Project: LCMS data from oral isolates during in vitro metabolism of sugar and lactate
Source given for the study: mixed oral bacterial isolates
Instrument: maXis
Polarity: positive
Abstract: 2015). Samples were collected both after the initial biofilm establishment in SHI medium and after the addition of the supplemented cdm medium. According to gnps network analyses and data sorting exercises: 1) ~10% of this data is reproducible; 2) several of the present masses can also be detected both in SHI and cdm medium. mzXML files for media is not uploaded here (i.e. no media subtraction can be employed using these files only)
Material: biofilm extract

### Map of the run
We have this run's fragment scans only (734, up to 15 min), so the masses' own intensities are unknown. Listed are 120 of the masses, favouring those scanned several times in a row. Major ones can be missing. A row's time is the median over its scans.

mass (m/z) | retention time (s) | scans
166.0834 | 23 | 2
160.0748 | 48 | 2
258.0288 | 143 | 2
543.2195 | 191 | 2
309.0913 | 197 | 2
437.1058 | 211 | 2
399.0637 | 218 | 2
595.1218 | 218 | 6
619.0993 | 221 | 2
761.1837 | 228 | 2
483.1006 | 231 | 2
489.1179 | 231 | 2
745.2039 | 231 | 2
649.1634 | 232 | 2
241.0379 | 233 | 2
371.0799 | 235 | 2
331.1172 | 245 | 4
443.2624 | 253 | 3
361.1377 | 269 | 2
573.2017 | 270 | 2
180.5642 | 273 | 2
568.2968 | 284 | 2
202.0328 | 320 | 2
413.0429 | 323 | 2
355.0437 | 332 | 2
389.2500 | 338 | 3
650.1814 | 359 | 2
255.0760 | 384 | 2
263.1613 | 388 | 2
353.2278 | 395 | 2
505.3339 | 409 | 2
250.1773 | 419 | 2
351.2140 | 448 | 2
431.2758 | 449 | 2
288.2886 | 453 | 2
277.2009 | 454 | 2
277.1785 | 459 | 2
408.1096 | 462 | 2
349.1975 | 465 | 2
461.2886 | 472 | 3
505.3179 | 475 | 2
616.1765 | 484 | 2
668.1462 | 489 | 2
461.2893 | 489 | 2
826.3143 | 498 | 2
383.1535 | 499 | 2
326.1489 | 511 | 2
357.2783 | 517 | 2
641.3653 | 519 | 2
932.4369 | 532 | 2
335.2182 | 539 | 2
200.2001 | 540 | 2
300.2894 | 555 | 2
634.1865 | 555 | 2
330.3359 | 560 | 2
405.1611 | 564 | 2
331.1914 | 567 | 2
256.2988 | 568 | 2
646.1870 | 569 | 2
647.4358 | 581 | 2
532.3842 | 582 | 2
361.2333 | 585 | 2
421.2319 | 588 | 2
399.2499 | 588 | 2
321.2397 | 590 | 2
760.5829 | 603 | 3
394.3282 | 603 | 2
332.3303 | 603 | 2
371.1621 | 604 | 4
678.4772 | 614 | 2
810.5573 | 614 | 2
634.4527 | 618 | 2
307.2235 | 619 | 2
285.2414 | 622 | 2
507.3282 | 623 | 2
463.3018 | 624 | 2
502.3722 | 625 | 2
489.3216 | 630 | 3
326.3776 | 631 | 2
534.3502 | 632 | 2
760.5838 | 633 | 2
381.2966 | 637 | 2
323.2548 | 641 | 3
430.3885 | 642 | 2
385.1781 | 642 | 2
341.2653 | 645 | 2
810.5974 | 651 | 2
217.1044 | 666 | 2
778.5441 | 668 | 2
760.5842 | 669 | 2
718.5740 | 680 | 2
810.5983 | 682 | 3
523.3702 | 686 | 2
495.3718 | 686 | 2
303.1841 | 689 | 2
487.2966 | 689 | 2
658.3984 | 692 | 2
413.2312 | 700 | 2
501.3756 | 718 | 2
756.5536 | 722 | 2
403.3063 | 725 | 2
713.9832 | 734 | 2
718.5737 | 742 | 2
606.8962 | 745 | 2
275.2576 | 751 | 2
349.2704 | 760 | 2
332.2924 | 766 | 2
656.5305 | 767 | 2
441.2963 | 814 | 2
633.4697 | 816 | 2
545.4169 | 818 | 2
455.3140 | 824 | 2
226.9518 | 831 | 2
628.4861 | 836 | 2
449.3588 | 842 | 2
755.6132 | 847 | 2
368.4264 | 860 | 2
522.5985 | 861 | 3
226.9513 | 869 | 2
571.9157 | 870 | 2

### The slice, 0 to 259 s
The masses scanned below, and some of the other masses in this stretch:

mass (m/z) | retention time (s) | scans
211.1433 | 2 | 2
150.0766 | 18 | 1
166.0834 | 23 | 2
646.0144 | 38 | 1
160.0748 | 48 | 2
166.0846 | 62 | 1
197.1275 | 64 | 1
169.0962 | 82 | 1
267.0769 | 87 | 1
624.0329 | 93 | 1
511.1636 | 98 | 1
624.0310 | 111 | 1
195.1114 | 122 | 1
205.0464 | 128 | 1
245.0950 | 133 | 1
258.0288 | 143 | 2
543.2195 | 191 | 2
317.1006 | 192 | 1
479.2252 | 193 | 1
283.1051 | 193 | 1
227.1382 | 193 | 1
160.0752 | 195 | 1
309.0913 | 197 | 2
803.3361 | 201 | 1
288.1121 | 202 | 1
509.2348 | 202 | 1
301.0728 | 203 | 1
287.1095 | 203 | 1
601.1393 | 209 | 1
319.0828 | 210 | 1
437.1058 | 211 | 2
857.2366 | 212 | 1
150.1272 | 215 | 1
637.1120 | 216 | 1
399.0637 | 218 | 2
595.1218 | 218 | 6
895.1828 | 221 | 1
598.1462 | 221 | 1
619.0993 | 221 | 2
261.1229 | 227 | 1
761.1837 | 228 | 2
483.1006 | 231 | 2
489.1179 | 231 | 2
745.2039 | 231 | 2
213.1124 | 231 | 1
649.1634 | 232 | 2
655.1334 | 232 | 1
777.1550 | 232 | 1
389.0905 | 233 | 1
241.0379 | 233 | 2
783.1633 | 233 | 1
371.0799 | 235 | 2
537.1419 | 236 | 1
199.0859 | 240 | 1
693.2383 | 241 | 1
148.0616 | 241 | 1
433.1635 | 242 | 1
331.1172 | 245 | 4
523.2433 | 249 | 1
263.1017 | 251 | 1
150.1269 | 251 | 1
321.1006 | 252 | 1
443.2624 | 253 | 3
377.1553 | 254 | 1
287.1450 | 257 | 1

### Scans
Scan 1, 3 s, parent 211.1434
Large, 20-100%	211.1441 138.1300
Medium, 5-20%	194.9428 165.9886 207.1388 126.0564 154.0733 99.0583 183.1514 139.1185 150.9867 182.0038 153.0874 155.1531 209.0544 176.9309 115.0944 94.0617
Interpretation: Fragments with one fitting formula: 155.1531 C9H19N2+, 126.0564 C6H8NO2+. No formula scored well. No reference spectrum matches.

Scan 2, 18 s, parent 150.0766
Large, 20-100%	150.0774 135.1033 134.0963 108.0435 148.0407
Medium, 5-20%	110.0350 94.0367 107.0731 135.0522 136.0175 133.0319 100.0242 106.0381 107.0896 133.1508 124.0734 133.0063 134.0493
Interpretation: No formula scored well. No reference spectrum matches.

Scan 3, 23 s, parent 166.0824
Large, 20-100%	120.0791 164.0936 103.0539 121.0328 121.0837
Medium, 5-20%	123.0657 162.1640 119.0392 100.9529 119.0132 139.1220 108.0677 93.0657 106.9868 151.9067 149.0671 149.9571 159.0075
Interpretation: No formula scored well. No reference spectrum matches.

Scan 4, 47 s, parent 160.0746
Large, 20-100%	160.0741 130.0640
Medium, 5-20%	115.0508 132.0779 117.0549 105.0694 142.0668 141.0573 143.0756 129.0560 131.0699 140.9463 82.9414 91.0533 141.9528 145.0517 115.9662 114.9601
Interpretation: Neutral losses: CO to 132.0779, CH2O to 130.0640. Tentative composition C10H10NO+. This scan alone may not settle the call. (p = 0.54).
Possible structures for C10H9NO [M+H]+ (probability):
  0.26 quinolin-4-ylmethanol, OCc1ccnc2ccccc12
  0.74 not listed

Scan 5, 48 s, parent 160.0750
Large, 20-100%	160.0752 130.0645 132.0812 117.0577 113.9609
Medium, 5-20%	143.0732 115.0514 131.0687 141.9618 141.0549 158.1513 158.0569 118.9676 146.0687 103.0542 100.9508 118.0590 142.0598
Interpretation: Neutral losses: CH2O to 130.0645, CH3NO to 115.0514. Tentative composition C10H10NO+. (p = 0.66).
Possible structures for C10H9NO [M+H]+ (probability):
  0.09 tiliquinol, Cc1ccc(O)c2ncccc12
  0.05 quinolin-4-ylmethanol, OCc1ccnc2ccccc12
  0.86 not listed

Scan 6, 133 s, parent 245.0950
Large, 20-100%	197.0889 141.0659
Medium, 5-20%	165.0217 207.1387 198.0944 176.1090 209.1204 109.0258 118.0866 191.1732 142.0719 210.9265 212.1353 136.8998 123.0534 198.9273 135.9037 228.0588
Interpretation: Neutral losses: CH4S to 197.0889. Fragments with one fitting formula: 118.0866 C5H12NO2+. No formula scored well. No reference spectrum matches.

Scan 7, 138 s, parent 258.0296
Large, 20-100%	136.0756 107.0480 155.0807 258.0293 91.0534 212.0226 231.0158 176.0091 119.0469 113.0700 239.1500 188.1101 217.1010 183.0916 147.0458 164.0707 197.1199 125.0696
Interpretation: Neutral losses: HCN to 231.0158, CH2O2 to 212.0226. No formula scored well. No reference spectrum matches.

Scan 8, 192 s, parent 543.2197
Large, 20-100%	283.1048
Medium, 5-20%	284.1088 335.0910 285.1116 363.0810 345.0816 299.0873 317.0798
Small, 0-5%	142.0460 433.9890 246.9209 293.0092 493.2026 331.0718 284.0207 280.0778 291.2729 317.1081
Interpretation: Tentative composition C28H32N4NaO6+. This scan alone may not settle the call. (p = 0.90)

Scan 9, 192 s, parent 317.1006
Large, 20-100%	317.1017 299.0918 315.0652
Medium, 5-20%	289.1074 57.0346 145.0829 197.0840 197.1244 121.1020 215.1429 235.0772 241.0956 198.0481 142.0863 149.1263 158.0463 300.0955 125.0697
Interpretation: Fragments with one fitting formula: 149.1263 C6H17N2O2+, 121.1020 C9H13+, 57.0346 C3H5O+. No formula scored well. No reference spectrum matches.

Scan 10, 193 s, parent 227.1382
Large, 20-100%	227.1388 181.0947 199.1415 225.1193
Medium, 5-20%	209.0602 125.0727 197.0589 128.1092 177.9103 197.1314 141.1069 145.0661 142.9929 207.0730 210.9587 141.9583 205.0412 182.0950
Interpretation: Neutral losses: CO to 199.1415, C2H6O to 181.0947. No formula scored well. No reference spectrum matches.

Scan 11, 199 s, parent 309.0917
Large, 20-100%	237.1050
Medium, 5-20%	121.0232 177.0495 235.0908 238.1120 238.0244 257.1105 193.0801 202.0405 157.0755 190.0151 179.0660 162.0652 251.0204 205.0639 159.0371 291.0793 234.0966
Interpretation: Neutral losses: C2H2O3 to 235.0908, C5H8O4 to 177.0495. No formula scored well. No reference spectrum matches.

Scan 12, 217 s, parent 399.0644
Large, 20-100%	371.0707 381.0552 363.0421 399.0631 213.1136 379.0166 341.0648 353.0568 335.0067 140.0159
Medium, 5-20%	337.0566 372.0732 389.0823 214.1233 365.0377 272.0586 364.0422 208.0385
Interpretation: Neutral losses: 2 H2O to 363.0421, CH2O2 to 353.0568. Candidate ion formulas, none certain: C17H16N2NaO6S+ 0.21. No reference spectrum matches.

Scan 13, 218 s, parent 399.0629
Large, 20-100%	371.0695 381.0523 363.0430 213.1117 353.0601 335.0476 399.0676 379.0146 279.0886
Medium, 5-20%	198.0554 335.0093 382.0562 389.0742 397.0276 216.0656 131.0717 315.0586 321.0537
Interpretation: Neutral losses: H2O to 381.0523, CH2O2 + H2O to 335.0476. Candidate ion formulas, none certain: C17H16N2NaO6S+ 0.26. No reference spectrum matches.

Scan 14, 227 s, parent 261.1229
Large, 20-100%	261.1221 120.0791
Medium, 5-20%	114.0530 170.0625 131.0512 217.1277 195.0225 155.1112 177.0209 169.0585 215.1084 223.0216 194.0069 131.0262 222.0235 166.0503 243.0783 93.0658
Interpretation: Tentative composition C14H17N2O3+. This scan alone may not settle the call.

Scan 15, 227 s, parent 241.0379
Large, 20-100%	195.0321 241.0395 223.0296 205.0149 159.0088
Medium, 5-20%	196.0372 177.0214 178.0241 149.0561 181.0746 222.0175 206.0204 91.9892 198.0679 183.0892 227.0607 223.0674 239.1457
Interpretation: Neutral losses: 2 H2O to 205.0149, CH2O2 to 195.0321, CH2O2 + H2O to 177.0214. No formula scored well. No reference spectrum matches.

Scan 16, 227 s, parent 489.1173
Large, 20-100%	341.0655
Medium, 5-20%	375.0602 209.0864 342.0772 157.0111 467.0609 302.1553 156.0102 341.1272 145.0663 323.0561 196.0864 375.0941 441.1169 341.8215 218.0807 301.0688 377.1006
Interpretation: Candidate ion formulas, none certain: C14H27N4O11P2+ 0.09. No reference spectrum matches.

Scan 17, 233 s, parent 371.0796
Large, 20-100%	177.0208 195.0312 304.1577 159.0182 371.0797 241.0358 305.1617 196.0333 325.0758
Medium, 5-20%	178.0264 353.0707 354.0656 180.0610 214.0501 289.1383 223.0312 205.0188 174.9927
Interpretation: Tentative composition C19H16ClN2O4+. This scan alone may not settle the call. (p = 0.74)

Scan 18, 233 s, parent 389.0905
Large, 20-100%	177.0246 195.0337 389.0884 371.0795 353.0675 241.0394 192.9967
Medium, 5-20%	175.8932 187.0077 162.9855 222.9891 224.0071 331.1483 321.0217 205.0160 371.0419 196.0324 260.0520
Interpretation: Neutral losses: H2O to 371.0795, 2 H2O to 353.0675. Tentative composition C19H18ClN2O5+. Another ion of the same compound would help confirm this. (p = 0.70)

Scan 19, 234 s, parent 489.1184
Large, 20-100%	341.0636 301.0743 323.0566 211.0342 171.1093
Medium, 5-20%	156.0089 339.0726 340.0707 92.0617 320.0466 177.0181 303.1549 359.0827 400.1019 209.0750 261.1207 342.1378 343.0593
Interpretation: Neutral losses: C6H10O4 to 343.0593. Candidate ion formulas, none certain: C19H25N2O11S+ 0.12. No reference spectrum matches.

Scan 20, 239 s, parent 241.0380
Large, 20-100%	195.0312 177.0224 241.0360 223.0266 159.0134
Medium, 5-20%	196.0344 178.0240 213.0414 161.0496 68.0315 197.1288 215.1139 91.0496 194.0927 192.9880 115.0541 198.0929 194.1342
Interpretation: Neutral losses: H2O to 223.0266, CO to 213.0414, CH2O2 to 195.0312, CH2O2 + H2O to 177.0224. No formula scored well. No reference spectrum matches.

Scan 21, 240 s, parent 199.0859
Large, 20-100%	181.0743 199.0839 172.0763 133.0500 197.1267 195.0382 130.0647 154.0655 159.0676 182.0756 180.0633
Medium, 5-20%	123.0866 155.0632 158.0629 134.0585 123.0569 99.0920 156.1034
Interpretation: Neutral losses: H2O to 181.0743. Candidate ion formulas, none certain: C12H11N2O+ 0.77. The first would be C12H10N2O as [M+H]+. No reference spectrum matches.

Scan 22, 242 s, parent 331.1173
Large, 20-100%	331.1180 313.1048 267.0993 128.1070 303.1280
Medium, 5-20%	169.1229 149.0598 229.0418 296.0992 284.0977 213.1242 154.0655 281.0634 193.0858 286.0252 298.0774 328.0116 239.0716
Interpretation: Neutral losses: H2O to 313.1048, CH2O2 + H2O to 267.0993. No formula scored well. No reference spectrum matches.

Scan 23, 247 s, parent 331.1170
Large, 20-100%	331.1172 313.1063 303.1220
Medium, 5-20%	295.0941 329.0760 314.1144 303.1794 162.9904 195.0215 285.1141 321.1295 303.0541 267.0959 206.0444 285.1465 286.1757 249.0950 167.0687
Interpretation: Neutral losses: H2O to 313.1063, CO to 303.1220, 2 H2O to 295.0941. No formula scored well. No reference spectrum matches.

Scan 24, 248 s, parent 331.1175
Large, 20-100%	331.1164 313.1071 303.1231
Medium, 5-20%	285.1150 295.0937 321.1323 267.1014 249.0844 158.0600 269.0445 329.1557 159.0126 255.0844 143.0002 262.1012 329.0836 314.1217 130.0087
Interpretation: Neutral losses: H2O to 313.1071, CO to 303.1231, 2 H2O to 295.0937, CH2O2 + H2O to 267.1014. No formula scored well. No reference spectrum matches.

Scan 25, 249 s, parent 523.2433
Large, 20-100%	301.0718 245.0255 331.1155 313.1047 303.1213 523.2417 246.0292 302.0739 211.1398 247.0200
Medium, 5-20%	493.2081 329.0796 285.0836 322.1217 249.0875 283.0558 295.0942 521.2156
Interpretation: Candidate ion formulas, none certain: C27H36N2NaO7+ 0.18; C24H35N4O9+ 0.16. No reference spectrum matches.

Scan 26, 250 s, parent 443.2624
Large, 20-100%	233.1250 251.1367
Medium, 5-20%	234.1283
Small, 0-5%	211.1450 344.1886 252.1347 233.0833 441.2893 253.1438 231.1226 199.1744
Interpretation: Composition C22H36N4NaO4+; not identified further. (p = 0.97)

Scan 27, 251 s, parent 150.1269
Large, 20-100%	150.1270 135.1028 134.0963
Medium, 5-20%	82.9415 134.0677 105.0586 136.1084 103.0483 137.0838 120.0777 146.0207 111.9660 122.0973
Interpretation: Fragments with one fitting formula: 122.0973 C8H12N+. Candidate ion formulas, none certain: C10H16N+ 0.37. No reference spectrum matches.

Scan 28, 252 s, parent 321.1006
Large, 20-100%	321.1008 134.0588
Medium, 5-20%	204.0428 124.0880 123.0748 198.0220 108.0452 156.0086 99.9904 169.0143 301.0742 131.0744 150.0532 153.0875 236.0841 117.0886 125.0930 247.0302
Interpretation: [M+H]+ of C14H16N4O3S, probably N4-Acetylsulfamethazine, CC(=O)Nc1ccc(S(=O)(=O)Nc2nc(C)cc(C)n2)cc1. (p = 0.80). Likely class: Benzene and substituted derivatives.
Possible structures for C14H16N4O3S [M+H]+ (probability):
  0.80 N4-Acetylsulfamethazine, CC(=O)Nc1ccc(S(=O)(=O)Nc2nc(C)cc(C)n2)cc1
  0.20 not listed

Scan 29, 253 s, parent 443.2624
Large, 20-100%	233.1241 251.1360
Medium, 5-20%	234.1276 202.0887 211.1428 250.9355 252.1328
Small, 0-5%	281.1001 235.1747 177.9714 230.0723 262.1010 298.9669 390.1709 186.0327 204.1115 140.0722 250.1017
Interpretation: Composition C22H36N4NaO4+; not identified further. This scan alone may not settle the call. (p = 0.94)

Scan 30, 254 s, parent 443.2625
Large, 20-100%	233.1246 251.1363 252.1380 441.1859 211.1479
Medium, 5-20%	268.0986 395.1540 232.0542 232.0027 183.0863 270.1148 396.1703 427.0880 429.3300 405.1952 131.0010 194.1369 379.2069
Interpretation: Composition C22H36N4NaO4+; not identified further. This scan alone may not settle the call. (p = 0.93)

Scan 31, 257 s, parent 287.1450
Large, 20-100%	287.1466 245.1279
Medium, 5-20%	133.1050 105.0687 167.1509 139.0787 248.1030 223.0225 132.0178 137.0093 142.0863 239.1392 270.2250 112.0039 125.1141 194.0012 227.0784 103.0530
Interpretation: Neutral losses: CH4S to 239.1392. Fragments with one fitting formula: 112.0039 C4H2NO3+. No formula scored well. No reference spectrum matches.

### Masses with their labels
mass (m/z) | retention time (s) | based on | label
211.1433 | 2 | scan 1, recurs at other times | unassigned (perhaps background, or a peak's tail)
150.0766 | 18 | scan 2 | unassigned
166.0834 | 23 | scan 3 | unassigned
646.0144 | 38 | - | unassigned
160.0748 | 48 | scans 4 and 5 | tentatively C10H10NO+
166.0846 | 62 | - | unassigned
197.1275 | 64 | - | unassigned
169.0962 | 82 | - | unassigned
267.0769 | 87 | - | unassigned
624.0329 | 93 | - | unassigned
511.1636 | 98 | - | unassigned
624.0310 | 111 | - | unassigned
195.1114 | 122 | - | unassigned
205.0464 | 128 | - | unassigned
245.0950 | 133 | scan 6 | unassigned
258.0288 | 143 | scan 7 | unassigned
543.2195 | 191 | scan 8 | tentatively C28H32N4NaO6+
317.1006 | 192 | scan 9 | unassigned
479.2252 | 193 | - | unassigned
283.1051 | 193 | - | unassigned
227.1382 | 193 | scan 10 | unassigned
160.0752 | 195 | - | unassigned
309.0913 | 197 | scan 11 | unassigned
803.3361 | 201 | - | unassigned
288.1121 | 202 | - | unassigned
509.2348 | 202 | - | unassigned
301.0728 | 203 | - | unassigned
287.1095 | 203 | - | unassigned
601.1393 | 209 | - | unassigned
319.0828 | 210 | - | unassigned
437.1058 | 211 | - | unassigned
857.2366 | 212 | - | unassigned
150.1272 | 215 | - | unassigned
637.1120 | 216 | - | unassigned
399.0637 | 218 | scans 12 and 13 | unassigned
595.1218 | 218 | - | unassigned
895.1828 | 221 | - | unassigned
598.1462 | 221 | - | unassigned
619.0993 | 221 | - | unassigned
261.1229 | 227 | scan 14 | tentatively C14H17N2O3+
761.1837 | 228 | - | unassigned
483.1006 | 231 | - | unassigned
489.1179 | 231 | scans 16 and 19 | unassigned
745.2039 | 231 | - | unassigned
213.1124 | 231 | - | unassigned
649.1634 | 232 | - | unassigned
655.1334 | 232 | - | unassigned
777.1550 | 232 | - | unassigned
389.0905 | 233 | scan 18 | tentatively C19H18ClN2O5+
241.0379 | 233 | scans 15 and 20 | unassigned
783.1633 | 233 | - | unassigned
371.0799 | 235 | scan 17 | tentatively C19H16ClN2O4+
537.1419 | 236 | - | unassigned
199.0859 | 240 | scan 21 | unassigned
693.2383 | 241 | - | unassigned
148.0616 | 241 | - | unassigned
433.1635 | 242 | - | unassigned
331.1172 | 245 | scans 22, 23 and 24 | unassigned
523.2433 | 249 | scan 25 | unassigned
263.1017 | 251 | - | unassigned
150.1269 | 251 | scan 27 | unassigned
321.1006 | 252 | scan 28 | likely N4-Acetylsulfamethazine, C14H16N4O3S [M+H]+
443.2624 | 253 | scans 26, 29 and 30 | C22H36N4NaO4+
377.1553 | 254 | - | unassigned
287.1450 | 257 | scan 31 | unassigned